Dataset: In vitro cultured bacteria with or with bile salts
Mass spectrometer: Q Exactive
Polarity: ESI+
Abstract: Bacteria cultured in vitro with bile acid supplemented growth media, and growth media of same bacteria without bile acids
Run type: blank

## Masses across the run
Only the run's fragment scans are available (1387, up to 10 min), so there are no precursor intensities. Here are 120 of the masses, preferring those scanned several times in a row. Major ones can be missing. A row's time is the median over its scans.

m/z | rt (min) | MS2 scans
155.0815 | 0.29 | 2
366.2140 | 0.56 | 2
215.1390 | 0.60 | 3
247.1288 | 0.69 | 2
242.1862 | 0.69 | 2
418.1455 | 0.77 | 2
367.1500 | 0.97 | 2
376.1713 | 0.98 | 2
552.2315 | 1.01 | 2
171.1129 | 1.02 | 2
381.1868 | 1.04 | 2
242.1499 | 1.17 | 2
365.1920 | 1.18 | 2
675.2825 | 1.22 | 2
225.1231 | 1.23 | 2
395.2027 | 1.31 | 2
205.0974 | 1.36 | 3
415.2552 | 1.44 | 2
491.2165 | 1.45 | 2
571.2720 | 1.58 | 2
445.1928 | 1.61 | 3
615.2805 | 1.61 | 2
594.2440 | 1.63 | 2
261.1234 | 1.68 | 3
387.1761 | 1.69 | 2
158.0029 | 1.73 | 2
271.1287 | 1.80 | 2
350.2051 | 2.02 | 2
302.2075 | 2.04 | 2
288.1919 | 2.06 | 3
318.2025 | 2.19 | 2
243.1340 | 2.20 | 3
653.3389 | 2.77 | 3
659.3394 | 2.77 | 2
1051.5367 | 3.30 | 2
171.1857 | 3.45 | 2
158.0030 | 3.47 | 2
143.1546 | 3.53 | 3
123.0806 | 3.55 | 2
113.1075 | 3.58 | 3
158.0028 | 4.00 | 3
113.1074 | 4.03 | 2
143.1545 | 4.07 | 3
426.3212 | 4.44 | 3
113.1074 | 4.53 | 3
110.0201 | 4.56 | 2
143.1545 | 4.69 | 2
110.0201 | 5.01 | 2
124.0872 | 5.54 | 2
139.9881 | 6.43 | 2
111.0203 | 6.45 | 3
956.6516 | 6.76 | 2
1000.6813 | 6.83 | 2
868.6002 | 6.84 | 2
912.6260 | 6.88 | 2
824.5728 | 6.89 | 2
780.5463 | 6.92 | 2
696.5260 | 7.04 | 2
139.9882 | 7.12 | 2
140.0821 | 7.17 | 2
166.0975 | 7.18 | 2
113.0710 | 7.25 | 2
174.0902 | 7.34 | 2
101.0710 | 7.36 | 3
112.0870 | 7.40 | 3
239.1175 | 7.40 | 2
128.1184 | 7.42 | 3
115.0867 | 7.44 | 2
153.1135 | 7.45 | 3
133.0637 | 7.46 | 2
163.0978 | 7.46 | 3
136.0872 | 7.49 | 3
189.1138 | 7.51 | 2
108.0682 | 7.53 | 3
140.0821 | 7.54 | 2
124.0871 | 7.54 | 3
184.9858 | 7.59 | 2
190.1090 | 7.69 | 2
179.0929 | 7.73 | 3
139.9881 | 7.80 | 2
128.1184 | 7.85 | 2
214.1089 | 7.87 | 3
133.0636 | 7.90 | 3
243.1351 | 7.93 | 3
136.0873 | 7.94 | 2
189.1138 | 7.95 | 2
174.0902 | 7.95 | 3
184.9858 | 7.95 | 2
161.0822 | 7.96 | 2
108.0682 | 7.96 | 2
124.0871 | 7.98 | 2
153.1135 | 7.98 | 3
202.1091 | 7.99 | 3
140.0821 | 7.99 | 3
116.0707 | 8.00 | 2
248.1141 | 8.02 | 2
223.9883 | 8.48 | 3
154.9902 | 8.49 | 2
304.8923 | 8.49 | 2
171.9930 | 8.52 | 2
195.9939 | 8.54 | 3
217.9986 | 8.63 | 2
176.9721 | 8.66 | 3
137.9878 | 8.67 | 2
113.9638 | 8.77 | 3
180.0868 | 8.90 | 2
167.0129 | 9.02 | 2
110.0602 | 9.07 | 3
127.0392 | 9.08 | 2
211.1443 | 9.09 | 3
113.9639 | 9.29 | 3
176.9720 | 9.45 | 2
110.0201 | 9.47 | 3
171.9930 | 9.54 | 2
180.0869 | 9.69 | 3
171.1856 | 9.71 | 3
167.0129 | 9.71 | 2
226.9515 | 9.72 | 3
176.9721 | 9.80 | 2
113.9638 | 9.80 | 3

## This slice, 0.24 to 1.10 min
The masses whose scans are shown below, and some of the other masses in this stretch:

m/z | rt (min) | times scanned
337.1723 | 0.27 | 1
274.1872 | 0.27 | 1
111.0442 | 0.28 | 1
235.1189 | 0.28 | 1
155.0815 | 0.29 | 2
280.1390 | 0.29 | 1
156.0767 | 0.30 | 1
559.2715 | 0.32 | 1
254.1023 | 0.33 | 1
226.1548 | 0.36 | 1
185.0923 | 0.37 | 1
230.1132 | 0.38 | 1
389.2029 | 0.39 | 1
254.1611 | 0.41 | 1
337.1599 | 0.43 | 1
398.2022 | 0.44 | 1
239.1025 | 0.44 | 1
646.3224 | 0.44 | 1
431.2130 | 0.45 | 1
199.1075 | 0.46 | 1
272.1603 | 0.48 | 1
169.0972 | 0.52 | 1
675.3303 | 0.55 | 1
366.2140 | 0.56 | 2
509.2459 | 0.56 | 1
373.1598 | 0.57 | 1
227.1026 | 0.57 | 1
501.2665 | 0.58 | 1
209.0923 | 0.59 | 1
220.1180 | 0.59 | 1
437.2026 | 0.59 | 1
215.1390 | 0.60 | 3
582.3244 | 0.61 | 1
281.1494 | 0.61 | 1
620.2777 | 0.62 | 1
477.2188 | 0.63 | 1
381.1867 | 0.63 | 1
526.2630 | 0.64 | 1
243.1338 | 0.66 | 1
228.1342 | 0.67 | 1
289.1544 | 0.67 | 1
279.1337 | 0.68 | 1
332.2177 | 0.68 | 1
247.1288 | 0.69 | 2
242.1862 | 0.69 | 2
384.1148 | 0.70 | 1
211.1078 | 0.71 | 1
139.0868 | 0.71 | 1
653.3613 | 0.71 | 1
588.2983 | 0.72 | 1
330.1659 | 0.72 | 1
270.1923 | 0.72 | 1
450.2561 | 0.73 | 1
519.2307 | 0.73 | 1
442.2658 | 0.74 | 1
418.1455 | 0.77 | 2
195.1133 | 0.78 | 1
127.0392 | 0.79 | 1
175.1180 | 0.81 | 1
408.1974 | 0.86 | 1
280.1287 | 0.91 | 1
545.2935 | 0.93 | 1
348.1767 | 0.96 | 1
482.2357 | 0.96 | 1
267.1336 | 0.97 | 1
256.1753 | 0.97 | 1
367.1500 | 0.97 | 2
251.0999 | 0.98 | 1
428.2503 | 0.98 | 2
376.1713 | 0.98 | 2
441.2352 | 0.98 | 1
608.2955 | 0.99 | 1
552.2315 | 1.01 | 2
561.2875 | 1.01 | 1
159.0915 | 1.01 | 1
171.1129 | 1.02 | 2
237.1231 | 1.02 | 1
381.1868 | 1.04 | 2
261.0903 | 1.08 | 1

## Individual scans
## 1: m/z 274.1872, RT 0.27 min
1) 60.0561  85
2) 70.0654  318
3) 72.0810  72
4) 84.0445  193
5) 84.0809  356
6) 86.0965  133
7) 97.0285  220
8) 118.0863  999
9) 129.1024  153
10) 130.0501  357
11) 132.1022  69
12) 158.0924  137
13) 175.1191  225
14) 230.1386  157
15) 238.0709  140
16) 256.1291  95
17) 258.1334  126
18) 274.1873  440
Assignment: Ion formula probably C11H24N5O3+. Estimated probability 0.85.
Candidates for C11H23N5O3 [M+H]+, with the chance of each:
  0.14 Arg-Val, CC(C)C(NC(=O)C(N)CCCNC(=N)N)C(=O)O
  0.04 Valylarginine, CC(C)C(N)C(=O)NC(CCCNC(=N)N)C(=O)O
  0.03 NCCCCC(=O)NC(CCCN=C(N)N)C(=O)O
  0.79 not listed
Peak assignments:
  70.0654: C4H8N+
  72.0810: C4H10N+
  84.0445: C4H6NO+
  84.0809: C5H10N+
  86.0965: C5H12N+
  97.0285: C5H5O2+
  118.0863: C5H12NO2+
  129.1024: C6H13N2O+
  130.0501: C5H8NO3+
  132.1022: C6H14NO2+
  158.0924: C6H12N3O2+
  175.1191: C6H15N4O2+ loss of C5H9NO
  274.1873: precursor

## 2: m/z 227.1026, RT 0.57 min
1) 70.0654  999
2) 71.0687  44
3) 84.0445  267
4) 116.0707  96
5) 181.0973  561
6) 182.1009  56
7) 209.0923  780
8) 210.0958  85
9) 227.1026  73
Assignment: [M+H]+ of C10H14N2O4; a weak lead is Cyclo(Pro-Glu), O=C(O)CCC1NC(=O)C2CCCN2C1=O or something close to it. Estimated probability 0.63. Likely class: Carboxylic acids and derivatives.
Peak assignments:
  70.0654: C4H8N+
  84.0445: C4H6NO+
  116.0707: C5H10NO2+
  181.0973: C9H13N2O2+ loss of CH2O2
  209.0923: C10H13N2O3+ loss of H2O
  227.1026: precursor

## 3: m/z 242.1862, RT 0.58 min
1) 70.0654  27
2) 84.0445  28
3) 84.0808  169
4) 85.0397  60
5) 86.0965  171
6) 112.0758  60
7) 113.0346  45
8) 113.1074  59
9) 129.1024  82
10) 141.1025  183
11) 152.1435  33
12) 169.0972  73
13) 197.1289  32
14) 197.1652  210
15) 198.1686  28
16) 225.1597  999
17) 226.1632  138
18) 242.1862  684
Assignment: C12H24N3O2+; most likely C12H23N3O2 as [M+H]+. No structure assigned. Estimated probability 0.74.
Candidates for C12H23N3O2 [M+H]+, with the chance of each:
  0.40 3-(4-aminobutyl)-6-(2-methylpropyl)piperazine-2,5-dione, CC(C)CC1NC(=O)C(CCCCN)NC1=O
  0.10 3-(4-aminobutyl)-6-[(2S)-butan-2-yl]piperazine-2,5-dione, CCC(C)C1NC(=O)C(CCCCN)NC1=O (in silico)
  0.50 not listed
Peak assignments:
  84.0808: C5H10N+
  85.0397: C3H5N2O+
  86.0965: C5H12N+
  112.0758: C6H10NO+
  113.0346: C4H5N2O2+
  113.1074: C6H13N2+
  129.1024: C6H13N2O+
  141.1025: C7H13N2O+
  169.0972: C8H13N2O2+ loss of C4H11N
  197.1652: C11H21N2O+ loss of CH3NO
  225.1597: C12H21N2O2+ loss of NH3
  242.1862: precursor

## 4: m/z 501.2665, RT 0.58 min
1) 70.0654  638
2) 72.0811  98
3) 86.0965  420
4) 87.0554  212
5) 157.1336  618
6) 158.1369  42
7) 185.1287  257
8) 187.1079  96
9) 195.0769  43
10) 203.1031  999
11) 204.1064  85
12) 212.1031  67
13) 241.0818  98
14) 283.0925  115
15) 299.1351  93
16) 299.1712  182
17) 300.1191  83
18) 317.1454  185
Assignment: C21H37N6O8+; most likely C21H36N6O8 as [M+H]+. No structure assigned. Estimated probability 1.00. Likely class: Polypeptides.
Candidates for C21H36N6O8 [M+H]+, with the chance of each:
  0.16 CC(C)CC(NC(=O)C(C)N)C(=O)NC(CC(N)=O)C(=O)N1CCCC1C(=O)NC(CO)C(=O)O (in silico)
  0.03 CC(C)CC(NC(=O)C(C)N)C(=O)NC(CC(N)=O)C(=O)NC(CO)C(=O)N1CCCC1C(=O)O
  0.81 not listed
Peak assignments:
  70.0654: C4H8N+
  72.0811: C4H10N+
  86.0965: C5H12N+
  87.0554: C3H7N2O+
  157.1336: C8H17N2O+
  185.1287: C9H17N2O2+
  187.1079: C8H15N2O3+
  195.0769: C9H11N2O3+
  203.1031: C8H15N2O4+
  212.1031: C9H14N3O3+
  241.0818: C10H13N2O5+
  283.0925: C12H15N2O6+
  299.1351: C12H19N4O5+
  300.1191: C12H18N3O6+
  317.1454: C12H21N4O6+

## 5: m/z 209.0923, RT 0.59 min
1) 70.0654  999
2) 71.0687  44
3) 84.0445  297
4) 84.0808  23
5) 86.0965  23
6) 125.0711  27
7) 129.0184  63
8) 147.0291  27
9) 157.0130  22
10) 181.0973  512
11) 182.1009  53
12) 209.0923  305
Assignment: Appears at about the same time as scan 2, and the two masses fit one molecule, C10H14N2O4, as [M+H]+ there and [M+H-H2O]+ here. So this ion is probably C10H13N2O3+.
Candidates, with the chance of each:
  0.21 1,7-diazatricyclo[7.3.0.03,7]dodecane-2,6,8-trione, O=C1C2CCC(=O)N2C(=O)C2CCCN12 as [M+H]+
  0.10 Cyclo(Pro-Glu), O=C(O)CCC1NC(=O)C2CCCN2C1=O as [M+H-H2O]+
  0.06 PyroGlu-Pro, O=C1CCC(C(=O)N2CCCC2C(=O)O)N1 as [M+H-H2O]+
  0.63 not listed
Peak assignments:
  70.0654: C4H8N+
  84.0445: C4H6NO+
  181.0973: C9H13N2O2+ loss of CO
  209.0923: precursor

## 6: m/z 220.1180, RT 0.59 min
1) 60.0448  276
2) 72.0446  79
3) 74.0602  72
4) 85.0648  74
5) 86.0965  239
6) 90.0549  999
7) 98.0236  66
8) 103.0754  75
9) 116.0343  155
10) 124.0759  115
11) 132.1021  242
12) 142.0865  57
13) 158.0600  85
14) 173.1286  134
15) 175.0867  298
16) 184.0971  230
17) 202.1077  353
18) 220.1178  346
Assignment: Tentative: pantothenic acid (C9H17NO5, [M+H]+), CC(C)(CO)C(O)C(=O)NCCC(=O)O, or a close isomer.
Peak assignments:
  72.0446: C3H6NO+
  85.0648: C5H9O+
  86.0965: C5H12N+
  90.0549: C3H8NO2+
  98.0236: C4H4NO2+
  103.0754: C5H11O2+
  116.0343: C4H6NO3+
  124.0759: C7H10NO+
  142.0865: C7H12NO2+ loss of C2H6O3
  184.0971: C9H14NO3+ loss of 2 H2O
  202.1077: C9H16NO4+ loss of H2O
  220.1178: precursor

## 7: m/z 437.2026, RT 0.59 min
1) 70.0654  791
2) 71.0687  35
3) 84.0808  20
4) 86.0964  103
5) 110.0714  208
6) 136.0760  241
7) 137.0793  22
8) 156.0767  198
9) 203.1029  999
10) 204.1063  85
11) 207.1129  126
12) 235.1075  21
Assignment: C20H29N4O7+; most likely C20H28N4O7 as [M+H]+. No structure assigned. Estimated probability 0.98.
Candidates for C20H28N4O7 [M+H]+, with the chance of each:
  0.10 CC(NC(=O)C(N)Cc1ccc(O)cc1)C(=O)N1CCCC1C(=O)NC(CO)C(=O)O (in silico)
  0.06 CC(N)C(=O)NC(Cc1ccc(O)cc1)C(=O)N1CCCC1C(=O)NC(CO)C(=O)O (in silico)
  0.84 not listed
Peak assignments:
  70.0654: C4H8N+
  86.0964: C5H12N+
  110.0714: C5H8N3+
  136.0760: C8H10NO+
  156.0767: C6H10N3O2+
  203.1029: C8H15N2O4+
  207.1129: C11H15N2O2+

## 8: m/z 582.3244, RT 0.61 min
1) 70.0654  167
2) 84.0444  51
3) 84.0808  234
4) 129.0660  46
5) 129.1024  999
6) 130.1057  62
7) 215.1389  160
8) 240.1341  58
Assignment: The ion is C26H44N7O8+. Estimated probability 0.93.
Peak assignments:
  70.0654: C4H8N+
  84.0444: C4H6NO+
  84.0808: C5H10N+
  129.0660: C5H9N2O2+
  129.1024: C6H13N2O+
  215.1389: C10H19N2O3+
  240.1341: C11H18N3O3+

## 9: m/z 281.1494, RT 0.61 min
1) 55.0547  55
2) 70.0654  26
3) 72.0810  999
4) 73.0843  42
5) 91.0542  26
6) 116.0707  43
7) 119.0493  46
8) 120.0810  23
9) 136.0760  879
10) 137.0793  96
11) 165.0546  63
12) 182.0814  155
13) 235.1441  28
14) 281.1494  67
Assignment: C14H20N2O4, [M+H]+: Val-Tyr or an isomer (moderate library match). CC(C)C(N)C(=O)NC(Cc1ccc(O)cc1)C(=O)O The spectrum does not separate it from Tyrosyl-Valine (CC(C)C(NC(=O)C(N)Cc1ccc(O)cc1)C(=O)O).
Peak assignments:
  55.0547: C4H7+
  72.0810: C4H10N+
  91.0542: C7H7+
  119.0493: C8H7O+
  136.0760: C8H10NO+
  165.0546: C9H9O3+
  182.0814: C9H12NO3+ loss of C5H9NO
  235.1441: C13H19N2O2+ loss of CH2O2
  281.1494: precursor

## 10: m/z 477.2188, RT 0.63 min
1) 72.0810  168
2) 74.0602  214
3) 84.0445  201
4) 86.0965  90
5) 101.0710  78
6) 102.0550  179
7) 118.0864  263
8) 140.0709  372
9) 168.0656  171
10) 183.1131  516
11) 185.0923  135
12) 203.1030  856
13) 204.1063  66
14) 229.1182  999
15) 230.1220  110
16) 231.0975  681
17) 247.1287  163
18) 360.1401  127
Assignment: C19H33N4O10+; most likely C19H32N4O10 as [M+H]+. No structure assigned. Estimated probability 1.00.
Candidates for C19H32N4O10 [M+H]+, with the chance of each:
  0.16 CC(C)C(NC(=O)C(CCC(=O)O)NC(=O)C(CCC(=O)O)NC(=O)C(N)C(C)O)C(=O)O (in silico)
  0.84 not listed
Peak assignments:
  72.0810: C4H10N+
  74.0602: C3H8NO+
  84.0445: C4H6NO+
  86.0965: C5H12N+
  101.0710: C4H9N2O+
  102.0550: C4H8NO2+
  118.0864: C5H12NO2+
  140.0709: C7H10NO2+
  168.0656: C8H10NO3+
  183.1131: C9H15N2O2+
  185.0923: C8H13N2O3+
  203.1030: C8H15N2O4+
  229.1182: C10H17N2O4+
  231.0975: C9H15N2O5+
  247.1287: C10H19N2O5+
  360.1401: C14H22N3O8+

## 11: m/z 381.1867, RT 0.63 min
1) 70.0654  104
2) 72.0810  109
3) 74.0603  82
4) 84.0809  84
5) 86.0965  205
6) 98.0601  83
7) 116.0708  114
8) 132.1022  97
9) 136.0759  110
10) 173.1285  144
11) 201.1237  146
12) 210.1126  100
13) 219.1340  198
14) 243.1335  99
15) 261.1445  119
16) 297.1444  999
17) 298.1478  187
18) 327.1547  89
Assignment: C15H29N2O9+; most likely C15H28N2O9 as [M+H]+. No structure assigned. Estimated probability 0.77.
Peak assignments:
  70.0654: C4H8N+
  72.0810: C4H10N+
  74.0603: C3H8NO+
  84.0809: C5H10N+
  86.0965: C5H12N+
  98.0601: C5H8NO+
  116.0708: C5H10NO2+
  132.1022: C6H14NO2+
  136.0759: C8H10NO+
  173.1285: C8H17N2O2+
  201.1237: C9H17N2O3+
  219.1340: C9H19N2O4+
  243.1335: C11H19N2O4+
  261.1445: C11H21N2O5+
  297.1444: C14H21N2O5+
  327.1547: C15H23N2O6+ loss of 3 H2O

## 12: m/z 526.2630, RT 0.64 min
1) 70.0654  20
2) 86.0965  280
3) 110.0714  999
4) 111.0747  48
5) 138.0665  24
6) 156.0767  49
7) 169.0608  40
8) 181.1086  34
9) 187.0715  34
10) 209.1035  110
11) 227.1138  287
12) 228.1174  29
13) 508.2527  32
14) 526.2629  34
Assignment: C22H36N7O8+; most likely C22H35N7O8 as [M+H]+. No structure assigned. Estimated probability 1.00.
Candidates for C22H35N7O8 [M+H]+, with the chance of each:
  0.14 CCC(C)C(NC(=O)CNC(=O)C(N)CCC(=O)O)C(=O)NC(Cc1cnc[nH]1)C(=O)NC(C)C(=O)O (in silico)
  0.08 CC(C)CC(NC(=O)CNC(=O)C(N)CCC(=O)O)C(=O)NC(Cc1cnc[nH]1)C(=O)NC(C)C(=O)O
  0.78 not listed
Peak assignments:
  86.0965: C5H12N+
  110.0714: C5H8N3+
  156.0767: C6H10N3O2+
  169.0608: C7H9N2O3+
  209.1035: C9H13N4O2+
  227.1138: C9H15N4O3+
  526.2629: precursor

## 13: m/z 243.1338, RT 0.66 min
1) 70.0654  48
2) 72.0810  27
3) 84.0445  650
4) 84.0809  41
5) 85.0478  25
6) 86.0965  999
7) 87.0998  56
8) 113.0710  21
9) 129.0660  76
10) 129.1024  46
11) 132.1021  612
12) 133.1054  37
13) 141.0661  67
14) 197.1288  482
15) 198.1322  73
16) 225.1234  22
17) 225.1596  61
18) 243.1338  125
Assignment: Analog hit: Pyroglutamylvaline | CC(C)C(NC(=O)C1CCC(=O)N1)C(=O)O | [M+H]+ | delta +14.0157 | +CH2. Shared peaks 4, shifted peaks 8. So [M+H]+ of C11H18N2O4. Likely change: one more CH2 (methylated form or homolog). The scaffold is a hypothesis.
Peak assignments:
  70.0654: C4H8N+
  72.0810: C4H10N+
  84.0445: C4H6NO+
  84.0809: C5H10N+
  86.0965: C5H12N+
  129.0660: C5H9N2O2+
  132.1021: C6H14NO2+
  197.1288: C10H17N2O2+ loss of CH2O2
  225.1234: C11H17N2O3+ loss of H2O
  243.1338: precursor

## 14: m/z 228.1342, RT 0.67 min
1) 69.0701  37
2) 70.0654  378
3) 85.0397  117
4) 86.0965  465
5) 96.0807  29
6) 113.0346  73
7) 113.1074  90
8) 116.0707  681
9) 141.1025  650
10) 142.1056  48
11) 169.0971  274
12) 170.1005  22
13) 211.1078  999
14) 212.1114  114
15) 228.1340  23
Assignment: C10H18N3O3+; most likely C10H17N3O3 as [M+H]+. No structure assigned. Estimated probability 0.86. Likely class: Carboxylic acids and derivatives.
Candidates for C10H17N3O3 [M+H]+, with the chance of each:
  0.39 Cordycedipeptide A, CCC(C)C1NC(=O)C(CC(N)=O)NC1=O
  0.20 CC(C)CC1NC(=O)C(CC(N)=O)NC1=O
  0.41 not listed
Peak assignments:
  70.0654: C4H8N+
  85.0397: C3H5N2O+
  86.0965: C5H12N+
  113.0346: C4H5N2O2+
  113.1074: C6H13N2+
  116.0707: C5H10NO2+
  141.1025: C7H13N2O+ loss of C3H5NO2
  169.0971: C8H13N2O2+ loss of C2H5NO
  211.1078: C10H15N2O3+ loss of NH3
  228.1340: precursor

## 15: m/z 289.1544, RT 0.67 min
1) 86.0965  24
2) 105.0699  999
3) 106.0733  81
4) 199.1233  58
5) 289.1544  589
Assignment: The ion is C16H21N2O3+. Estimated probability 0.99.
Peak assignments:
  105.0699: C8H9+
  199.1233: C13H15N2+ loss of C3H6O3
  289.1544: precursor

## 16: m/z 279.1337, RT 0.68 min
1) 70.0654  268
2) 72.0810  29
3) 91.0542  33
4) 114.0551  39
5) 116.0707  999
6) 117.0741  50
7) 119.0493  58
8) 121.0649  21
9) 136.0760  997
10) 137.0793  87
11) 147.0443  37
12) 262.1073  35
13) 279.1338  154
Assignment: [M+H]+ of tyrosyl-proline (C14H18N2O4); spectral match. NC(Cc1ccc(O)cc1)C(=O)N1CCCC1C(=O)O.
Peak assignments:
  70.0654: C4H8N+ pyrrolinium (proline/pyrrolidine immonium)
  72.0810: C4H10N+
  91.0542: C7H7+ benzyl/tropylium
  114.0551: C5H8NO2+ (*N1CCCC1C(=O)O)
  116.0707: C5H10NO2+ (*N1CCCC1C(=O)O)
  119.0493: C8H7O+
  121.0649: C8H9O+
  136.0760: C8H10NO+ tyrosine immonium
  147.0443: C9H7O2+
  262.1073: C14H16NO4+ loss of NH3
  279.1338: precursor

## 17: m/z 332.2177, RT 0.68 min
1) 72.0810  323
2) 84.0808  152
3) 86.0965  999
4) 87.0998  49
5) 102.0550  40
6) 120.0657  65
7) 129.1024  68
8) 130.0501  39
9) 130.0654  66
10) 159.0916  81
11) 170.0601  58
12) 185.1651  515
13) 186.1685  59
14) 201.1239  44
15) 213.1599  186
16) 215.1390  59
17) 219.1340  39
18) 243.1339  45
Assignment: C15H30N3O5+; most likely C15H29N3O5 as [M+H]+. No structure assigned. Estimated probability 0.99.
Peak assignments:
  72.0810: C4H10N+
  84.0808: C5H10N+
  86.0965: C5H12N+
  120.0657: C4H10NO3+
  129.1024: C6H13N2O+
  130.0654: C9H8N+
  159.0916: C10H11N2+
  170.0601: C11H8NO+
  185.1651: C10H21N2O+
  201.1239: C9H17N2O3+
  213.1599: C11H21N2O2+
  215.1390: C10H19N2O3+
  243.1339: C11H19N2O4+ loss of C4H11NO

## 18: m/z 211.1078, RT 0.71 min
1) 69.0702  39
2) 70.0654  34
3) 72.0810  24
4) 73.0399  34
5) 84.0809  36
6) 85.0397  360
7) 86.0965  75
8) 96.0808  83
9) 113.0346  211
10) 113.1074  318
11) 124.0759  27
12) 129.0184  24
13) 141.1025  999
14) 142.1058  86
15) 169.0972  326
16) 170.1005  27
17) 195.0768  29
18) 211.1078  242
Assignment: Comes out with scan 14, and the two masses fit one molecule, C10H17N3O3, as [M+H]+ there and [M+H-NH3]+ here. That would make the ion C10H15N2O3+.
Peak assignments:
  85.0397: C3H5N2O+
  86.0965: C5H12N+
  96.0808: C6H10N+
  113.0346: C4H5N2O2+ loss of C6H10O
  113.1074: C6H13N2+ loss of C4H2O3
  141.1025: C7H13N2O+ loss of C3H2O2
  169.0972: C8H13N2O2+ loss of C2H2O
  211.1078: precursor

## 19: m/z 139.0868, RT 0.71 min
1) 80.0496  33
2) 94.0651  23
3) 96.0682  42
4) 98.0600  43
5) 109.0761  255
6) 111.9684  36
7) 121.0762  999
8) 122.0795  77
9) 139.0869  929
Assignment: C7H11N2O+; most likely C7H10N2O as [M+H]+. No structure assigned. Estimated probability 0.92.
Candidates for C7H10N2O [M+H]+, with the chance of each:
  0.30 2-(3-methylpyrazin-2-yl)ethanol, Cc1nccnc1CCO
  0.21 2-(6-methylpyrazin-2-yl)ethanol, Cc1cncc(CCO)n1
  0.05 2-(5-methylpyrazin-2-yl)ethanol, Cc1cnc(CCO)cn1
  0.03 3-(2-methyl-1H-imidazol-5-yl)prop-2-en-1-ol, Cc1ncc(C=CCO)[nH]1
  0.41 not listed
Peak assignments:
  98.0600: C5H8NO+ loss of C2H3N
  109.0761: C6H9N2+ loss of CH2O
  121.0762: C7H9N2+ loss of H2O
  139.0869: precursor

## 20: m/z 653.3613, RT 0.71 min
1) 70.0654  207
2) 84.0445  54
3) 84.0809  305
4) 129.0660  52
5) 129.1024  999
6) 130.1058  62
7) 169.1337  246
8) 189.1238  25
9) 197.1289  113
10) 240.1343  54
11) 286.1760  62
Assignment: The ion is C29H49N8O9+. Estimated probability 0.99.
Peak assignments:
  70.0654: C4H8N+
  84.0445: C4H6NO+
  84.0809: C5H10N+
  129.0660: C5H9N2O2+
  129.1024: C6H13N2O+
  169.1337: C9H17N2O+
  197.1289: C10H17N2O2+
  240.1343: C11H18N3O3+
  286.1760: C13H24N3O4+

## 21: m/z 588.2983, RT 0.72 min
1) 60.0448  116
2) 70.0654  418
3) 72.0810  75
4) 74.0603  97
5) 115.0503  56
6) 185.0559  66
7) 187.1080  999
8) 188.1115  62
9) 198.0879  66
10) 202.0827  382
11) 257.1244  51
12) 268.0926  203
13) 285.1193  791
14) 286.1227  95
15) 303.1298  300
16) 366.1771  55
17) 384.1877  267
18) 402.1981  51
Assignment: C24H42N7O10+; most likely C24H41N7O10 as [M+H]+. No structure assigned. Estimated probability 0.98.
Peak assignments:
  60.0448: C2H6NO+
  70.0654: C4H8N+
  72.0810: C4H10N+
  74.0603: C3H8NO+
  115.0503: C4H7N2O2+
  185.0559: C7H9N2O4+
  187.1080: C8H15N2O3+
  198.0879: C8H12N3O3+
  202.0827: C7H12N3O4+
  257.1244: C10H17N4O4+
  268.0926: C11H14N3O5+
  402.1981: C16H28N5O7+

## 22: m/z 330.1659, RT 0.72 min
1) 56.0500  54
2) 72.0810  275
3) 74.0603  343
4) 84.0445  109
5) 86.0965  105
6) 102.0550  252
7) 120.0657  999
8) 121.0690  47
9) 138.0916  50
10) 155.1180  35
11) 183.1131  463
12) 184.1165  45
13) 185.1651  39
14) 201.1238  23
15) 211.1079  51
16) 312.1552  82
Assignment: The ion is C14H24N3O6+. Estimated probability 1.00.
Peak assignments:
  56.0500: C3H6N+
  72.0810: C4H10N+
  74.0603: C3H8NO+
  84.0445: C4H6NO+
  86.0965: C5H12N+
  102.0550: C4H8NO2+
  120.0657: C4H10NO3+
  138.0916: C8H12NO+
  183.1131: C9H15N2O2+
  211.1079: C10H15N2O3+
  312.1552: C14H22N3O5+ loss of H2O

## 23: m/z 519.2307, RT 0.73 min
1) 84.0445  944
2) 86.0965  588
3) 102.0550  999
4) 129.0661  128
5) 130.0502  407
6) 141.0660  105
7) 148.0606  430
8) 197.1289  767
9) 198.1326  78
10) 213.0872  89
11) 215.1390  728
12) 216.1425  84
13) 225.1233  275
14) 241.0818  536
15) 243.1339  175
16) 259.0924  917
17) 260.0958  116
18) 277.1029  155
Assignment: C21H35N4O11+; most likely C21H34N4O11 as [M+H]+. No structure assigned. Estimated probability 1.00.
Candidates for C21H34N4O11 [M+H]+, with the chance of each:
  0.15 CC(C)CC(NC(=O)C(N)CCC(=O)O)C(=O)NC(CCC(=O)O)C(=O)NC(CCC(=O)O)C(=O)O (in silico)
  0.85 not listed
Peak assignments:
  84.0445: C4H6NO+
  86.0965: C5H12N+
  102.0550: C4H8NO2+
  129.0661: C5H9N2O2+
  130.0502: C5H8NO3+
  141.0660: C6H9N2O2+
  148.0606: C5H10NO4+
  197.1289: C10H17N2O2+
  213.0872: C9H13N2O4+
  215.1390: C10H19N2O3+
  225.1233: C11H17N2O3+
  241.0818: C10H13N2O5+
  243.1339: C11H19N2O4+
  259.0924: C10H15N2O6+
  277.1029: C10H17N2O7+

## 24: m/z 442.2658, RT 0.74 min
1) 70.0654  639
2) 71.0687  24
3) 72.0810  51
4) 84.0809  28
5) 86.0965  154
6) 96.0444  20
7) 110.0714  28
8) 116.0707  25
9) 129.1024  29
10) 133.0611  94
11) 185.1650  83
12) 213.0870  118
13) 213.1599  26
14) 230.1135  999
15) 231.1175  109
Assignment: C20H36N5O6+; most likely C20H35N5O6 as [M+H]+. No structure assigned. Estimated probability 0.99.
Candidates for C20H35N5O6 [M+H]+, with the chance of each:
  0.07 CC(C)CC(N)C(=O)NC(C(=O)N1CCCC1C(=O)NC(CC(N)=O)C(=O)O)C(C)C (in silico)
  0.04 CCC(C)C(N)C(=O)NC(C(=O)N1CCCC1C(=O)NC(CC(N)=O)C(=O)O)C(C)C (in silico)
  0.89 not listed
Peak assignments:
  70.0654: C4H8N+
  72.0810: C4H10N+
  86.0965: C5H12N+
  133.0611: C4H9N2O3+
  185.1650: C10H21N2O+
  213.0870: C9H13N2O4+
  230.1135: C9H16N3O4+

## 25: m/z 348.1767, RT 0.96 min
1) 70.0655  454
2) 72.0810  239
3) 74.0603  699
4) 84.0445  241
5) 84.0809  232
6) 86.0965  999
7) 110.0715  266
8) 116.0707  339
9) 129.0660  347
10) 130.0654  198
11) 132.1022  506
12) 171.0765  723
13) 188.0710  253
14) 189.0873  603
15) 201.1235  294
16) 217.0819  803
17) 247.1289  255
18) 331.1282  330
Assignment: [M+H]+ of C14H25N3O7; a weak lead is Thr-Asp-Ile, CCC(C)C(NC(=O)C(CC(=O)O)NC(=O)C(N)C(C)O)C(=O)O or something close to it. Estimated probability 0.52.
Candidates for C14H25N3O7 [M+H]+, with the chance of each:
  0.29 Thr-Asp-Ile, CCC(C)C(NC(=O)C(CC(=O)O)NC(=O)C(N)C(C)O)C(=O)O
  0.10 Thr-Asp-Leu, CC(C)CC(NC(=O)C(CC(=O)O)NC(=O)C(N)C(C)O)C(=O)O
  0.61 not listed
Peak assignments:
  70.0655: C4H8N+
  72.0810: C4H10N+
  74.0603: C3H8NO+
  84.0445: C4H6NO+
  84.0809: C5H10N+
  86.0965: C5H12N+
  110.0715: C5H8N3+
  116.0707: C5H10NO2+
  129.0660: C5H9N2O2+
  130.0654: C9H8N+
  132.1022: C6H14NO2+
  171.0765: C7H11N2O3+
  188.0710: C11H10NO2+
  189.0873: C7H13N2O4+
  201.1235: C9H17N2O3+
  217.0819: C8H13N2O5+
  247.1289: C10H19N2O5+

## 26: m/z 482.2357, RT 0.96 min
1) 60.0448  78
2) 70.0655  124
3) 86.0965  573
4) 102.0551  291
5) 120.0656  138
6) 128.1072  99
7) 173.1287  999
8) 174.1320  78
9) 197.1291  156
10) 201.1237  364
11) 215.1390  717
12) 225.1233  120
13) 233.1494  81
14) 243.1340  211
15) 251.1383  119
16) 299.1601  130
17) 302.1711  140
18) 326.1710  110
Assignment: Ion formula probably C19H36N3O11+. Estimated probability 0.56.
Peak assignments:
  60.0448: C2H6NO+
  70.0655: C4H8N+
  86.0965: C5H12N+
  102.0551: C4H8NO2+
  120.0656: C4H10NO3+
  128.1072: C7H14NO+
  173.1287: C8H17N2O2+
  197.1291: C10H17N2O2+
  201.1237: C9H17N2O3+
  215.1390: C10H19N2O3+
  225.1233: C11H17N2O3+
  233.1494: C10H21N2O4+
  243.1340: C11H19N2O4+
  251.1383: C13H19N2O3+
  299.1601: C14H23N2O5+
  302.1711: C13H24N3O5+

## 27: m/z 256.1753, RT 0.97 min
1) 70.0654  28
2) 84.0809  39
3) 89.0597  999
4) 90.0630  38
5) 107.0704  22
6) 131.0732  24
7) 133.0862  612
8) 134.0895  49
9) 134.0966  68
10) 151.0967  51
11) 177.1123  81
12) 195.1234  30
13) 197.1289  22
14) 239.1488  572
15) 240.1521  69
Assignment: Likely pentaethylene glycol, OCCOCCOCCOCCOCCO (C10H22O6, [M+NH4]+). Estimated probability 0.90. Likely class: Organooxygen compounds.
Candidates for C10H22O6 [M+NH4]+, with the chance of each:
  0.90 pentaethylene glycol, OCCOCCOCCOCCOCCO
  0.10 not listed
Peak assignments:
  89.0597: C4H9O2+ (*CCOCCO)
  133.0862: C6H13O3+ (*CCOCCOCCO)
  151.0967: C6H15O4+ (*OCCOCCOCCO)
  177.1123: C8H17O4+ (*CCOCCOCCOCCO)
  239.1488: C10H23O6+ loss of NH3

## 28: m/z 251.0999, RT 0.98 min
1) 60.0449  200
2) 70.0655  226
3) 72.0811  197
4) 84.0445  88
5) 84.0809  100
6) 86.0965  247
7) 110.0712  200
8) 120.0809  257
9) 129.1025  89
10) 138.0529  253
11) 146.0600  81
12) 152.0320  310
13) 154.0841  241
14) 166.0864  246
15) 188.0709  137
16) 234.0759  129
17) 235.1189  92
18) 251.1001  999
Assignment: C10H16N2NaO4+; most likely C10H16N2O4 as [M+Na]+. No structure assigned. This scan alone may not settle the call. Estimated probability 0.91.
Peak assignments:
  60.0449: C2H6NO+
  70.0655: C4H8N+
  72.0811: C4H10N+
  84.0445: C4H6NO+
  84.0809: C5H10N+
  86.0965: C5H12N+
  120.0809: C8H10N+
  129.1025: C6H13N2O+
  138.0529: C5H9NNaO2+
  146.0600: C9H8NO+
  152.0320: C5H7NNaO3+ loss of C5H9NO
  154.0841: C6H13NNaO2+ loss of C4H3NO2
  166.0864: C9H12NO2+ loss of CH4NNaO2
  251.1001: precursor

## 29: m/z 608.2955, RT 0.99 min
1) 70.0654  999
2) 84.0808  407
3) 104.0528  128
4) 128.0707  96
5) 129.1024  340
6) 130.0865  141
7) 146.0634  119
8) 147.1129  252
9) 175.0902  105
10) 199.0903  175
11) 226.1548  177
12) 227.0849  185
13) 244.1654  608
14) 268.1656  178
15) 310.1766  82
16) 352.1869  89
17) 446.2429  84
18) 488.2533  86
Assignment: C25H46N5O10S+; most likely C25H45N5O10S as [M+H]+. No structure assigned. Estimated probability 0.90.
Candidates for C25H45N5O10S [M+H]+, with the chance of each:
  0.10 CSCCC(NCC(=O)C(O)C(O)C(O)CO)C(=O)NC(C)C(=O)N1CCCC1C(=O)NC(CCCCN)C(=O)O (in silico)
  0.90 not listed
Peak assignments:
  70.0654: C4H8N+
  84.0808: C5H10N+
  104.0528: C4H10NS+
  128.0707: C6H10NO2+
  129.1024: C6H13N2O+
  130.0865: C6H12NO2+
  146.0634: C6H12NOS+
  147.1129: C6H15N2O2+
  175.0902: C7H15N2OS+
  199.0903: C9H15N2OS+
  226.1548: C11H20N3O2+
  244.1654: C11H22N3O3+
  268.1656: C13H22N3O3+
  310.1766: C15H24N3O4+
  352.1869: C17H26N3O5+

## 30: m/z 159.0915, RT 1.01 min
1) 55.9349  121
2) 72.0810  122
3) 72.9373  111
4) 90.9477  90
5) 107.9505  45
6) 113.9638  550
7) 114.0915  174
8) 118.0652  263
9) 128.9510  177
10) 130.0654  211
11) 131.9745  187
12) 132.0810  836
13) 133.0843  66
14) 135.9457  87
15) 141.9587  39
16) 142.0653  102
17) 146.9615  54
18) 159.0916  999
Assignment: Ion formula probably C10H11N2+.

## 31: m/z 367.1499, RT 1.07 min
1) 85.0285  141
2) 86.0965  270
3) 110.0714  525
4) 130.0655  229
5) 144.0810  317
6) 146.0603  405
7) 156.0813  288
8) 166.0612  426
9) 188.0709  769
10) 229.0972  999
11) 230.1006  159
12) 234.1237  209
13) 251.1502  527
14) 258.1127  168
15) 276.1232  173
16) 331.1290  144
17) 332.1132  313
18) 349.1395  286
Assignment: [M+H]+ of C17H22N2O7; probably 1-beta-D-Glucopyranosyl-L-tryptophan, NC(Cc1cn(C2OC(CO)C(O)C(O)C2O)c2ccccc12)C(=O)O or a near isomer. Estimated probability 0.83.
Candidates for C17H22N2O7 [M+H]+, with the chance of each:
  0.37 1-beta-D-Glucopyranosyl-L-tryptophan, NC(Cc1cn(C2OC(CO)C(O)C(O)C2O)c2ccccc12)C(=O)O
  0.05 Tryptophan 2-C-mannoside, NC(Cc1c(C2OC(CO)C(O)C(O)C2O)[nH]c2ccccc12)C(=O)O
  0.58 not listed
Peak assignments:
  85.0285: C4H5O2+
  86.0965: C5H12N+
  130.0655: C9H8N+
  144.0810: C10H10N+
  146.0603: C9H8NO+
  156.0813: C11H10N+
  188.0709: C11H10NO2+
  229.0972: C13H13N2O2+
  258.1127: C15H16NO3+
  276.1232: C15H18NO4+ loss of C2H5NO3
  331.1290: C17H19N2O5+ loss of 2 H2O
  332.1132: C17H18NO6+ loss of H2O + NH3
  349.1395: C17H21N2O6+ loss of H2O

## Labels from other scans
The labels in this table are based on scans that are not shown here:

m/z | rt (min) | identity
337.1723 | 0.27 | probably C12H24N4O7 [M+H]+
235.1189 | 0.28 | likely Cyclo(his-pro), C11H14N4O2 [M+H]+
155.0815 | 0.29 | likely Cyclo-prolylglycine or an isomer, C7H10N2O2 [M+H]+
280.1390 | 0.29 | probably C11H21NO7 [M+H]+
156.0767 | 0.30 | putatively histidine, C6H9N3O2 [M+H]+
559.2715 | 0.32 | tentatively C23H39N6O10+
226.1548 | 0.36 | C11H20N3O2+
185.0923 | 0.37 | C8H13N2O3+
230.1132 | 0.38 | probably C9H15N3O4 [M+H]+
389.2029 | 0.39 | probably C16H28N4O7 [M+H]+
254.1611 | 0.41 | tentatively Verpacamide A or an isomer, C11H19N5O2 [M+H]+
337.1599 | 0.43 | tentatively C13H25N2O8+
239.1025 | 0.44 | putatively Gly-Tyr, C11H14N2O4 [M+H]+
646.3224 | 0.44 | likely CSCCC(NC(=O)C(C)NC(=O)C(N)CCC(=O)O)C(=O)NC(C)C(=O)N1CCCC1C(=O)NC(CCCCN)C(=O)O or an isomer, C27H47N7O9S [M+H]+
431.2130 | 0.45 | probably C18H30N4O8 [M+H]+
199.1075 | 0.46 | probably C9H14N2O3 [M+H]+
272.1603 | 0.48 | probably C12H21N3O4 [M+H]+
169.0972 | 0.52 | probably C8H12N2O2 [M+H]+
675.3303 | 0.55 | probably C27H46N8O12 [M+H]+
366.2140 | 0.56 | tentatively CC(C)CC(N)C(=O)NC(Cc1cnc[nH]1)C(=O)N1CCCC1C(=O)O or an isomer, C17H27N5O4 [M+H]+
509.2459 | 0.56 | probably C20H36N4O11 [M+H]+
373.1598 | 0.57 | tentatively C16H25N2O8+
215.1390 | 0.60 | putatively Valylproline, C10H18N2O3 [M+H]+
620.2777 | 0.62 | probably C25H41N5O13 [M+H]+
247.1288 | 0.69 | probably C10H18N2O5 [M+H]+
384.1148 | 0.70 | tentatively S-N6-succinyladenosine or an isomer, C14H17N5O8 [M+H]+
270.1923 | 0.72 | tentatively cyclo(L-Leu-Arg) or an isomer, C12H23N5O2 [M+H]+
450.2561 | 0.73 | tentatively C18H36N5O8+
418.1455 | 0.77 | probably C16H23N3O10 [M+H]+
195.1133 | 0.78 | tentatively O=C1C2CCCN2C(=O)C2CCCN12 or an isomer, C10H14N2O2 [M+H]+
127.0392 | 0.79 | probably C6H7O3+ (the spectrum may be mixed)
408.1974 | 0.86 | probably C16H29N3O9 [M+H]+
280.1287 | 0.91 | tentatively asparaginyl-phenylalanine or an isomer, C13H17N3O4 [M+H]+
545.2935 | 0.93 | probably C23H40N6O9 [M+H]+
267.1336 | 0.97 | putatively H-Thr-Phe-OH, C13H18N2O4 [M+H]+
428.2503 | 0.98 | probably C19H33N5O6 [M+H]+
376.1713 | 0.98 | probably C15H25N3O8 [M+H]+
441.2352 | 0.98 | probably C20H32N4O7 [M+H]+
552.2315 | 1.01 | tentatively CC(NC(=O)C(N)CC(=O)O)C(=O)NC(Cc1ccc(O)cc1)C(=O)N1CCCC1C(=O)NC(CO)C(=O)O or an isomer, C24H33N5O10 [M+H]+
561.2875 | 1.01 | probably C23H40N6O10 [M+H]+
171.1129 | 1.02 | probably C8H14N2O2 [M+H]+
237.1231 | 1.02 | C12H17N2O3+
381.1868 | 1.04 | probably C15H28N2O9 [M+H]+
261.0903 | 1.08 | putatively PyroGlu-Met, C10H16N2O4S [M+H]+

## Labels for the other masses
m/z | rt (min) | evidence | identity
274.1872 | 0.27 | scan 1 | tentatively C11H24N5O3+
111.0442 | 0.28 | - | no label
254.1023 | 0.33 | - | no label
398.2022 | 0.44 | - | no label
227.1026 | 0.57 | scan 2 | tentatively Cyclo(Pro-Glu) or an isomer, C10H14N2O4 [M+H]+
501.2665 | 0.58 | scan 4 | probably C21H36N6O8 [M+H]+
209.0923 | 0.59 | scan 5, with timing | probably [M+H-H2O]+ of the molecule that gives 227.1026 (tentatively Cyclo(Pro-Glu) or an isomer)
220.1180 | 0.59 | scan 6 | tentatively pantothenic acid or an isomer, C9H17NO5 [M+H]+
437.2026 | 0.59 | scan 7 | probably C20H28N4O7 [M+H]+
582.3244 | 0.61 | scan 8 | C26H44N7O8+
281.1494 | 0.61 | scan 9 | tentatively Val-Tyr or an isomer, C14H20N2O4 [M+H]+
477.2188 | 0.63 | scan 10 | probably C19H32N4O10 [M+H]+
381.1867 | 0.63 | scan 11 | probably C15H28N2O9 [M+H]+
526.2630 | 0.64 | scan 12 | probably C22H35N7O8 [M+H]+
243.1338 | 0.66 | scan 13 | probably C11H18N2O4 [M+H]+
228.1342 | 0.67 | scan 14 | probably C10H17N3O3 [M+H]+
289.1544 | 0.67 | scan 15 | C16H21N2O3+
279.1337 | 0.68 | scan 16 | putatively tyrosyl-proline, C14H18N2O4 [M+H]+
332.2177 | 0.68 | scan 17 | probably C15H29N3O5 [M+H]+
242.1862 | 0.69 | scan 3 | probably C12H23N3O2 [M+H]+
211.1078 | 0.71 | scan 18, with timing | probably [M+H-NH3]+ of the molecule that gives 228.1342 (C10H17N3O3)
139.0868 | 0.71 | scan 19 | probably C7H10N2O [M+H]+
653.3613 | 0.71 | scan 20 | C29H49N8O9+
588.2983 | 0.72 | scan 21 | probably C24H41N7O10 [M+H]+
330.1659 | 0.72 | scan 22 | C14H24N3O6+
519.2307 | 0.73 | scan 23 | probably C21H34N4O11 [M+H]+
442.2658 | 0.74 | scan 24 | probably C20H35N5O6 [M+H]+
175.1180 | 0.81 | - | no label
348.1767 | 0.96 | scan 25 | tentatively Thr-Asp-Ile or an isomer, C14H25N3O7 [M+H]+
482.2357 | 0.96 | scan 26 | tentatively C19H36N3O11+
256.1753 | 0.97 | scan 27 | likely pentaethylene glycol, C10H22O6 [M+NH4]+, usually a lab contaminant
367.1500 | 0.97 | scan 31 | likely 1-beta-D-Glucopyranosyl-L-tryptophan or an isomer, C17H22N2O7 [M+H]+
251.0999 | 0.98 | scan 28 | probably C10H16N2O4 [M+Na]+
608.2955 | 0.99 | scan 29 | probably C25H45N5O10S [M+H]+
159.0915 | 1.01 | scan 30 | tentatively C10H11N2+

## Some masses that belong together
- At 0.57 min, 2 masses probably come from one molecule, tentatively Cyclo(Pro-Glu) or an isomer (C10H14N2O4): 227.1026 [M+H]+ and 209.0923 [M+H-H2O]+.
- At 0.67 min, 2 masses probably come from one molecule, C10H17N3O3: 228.1342 [M+H]+ and 211.1078 [M+H-NH3]+.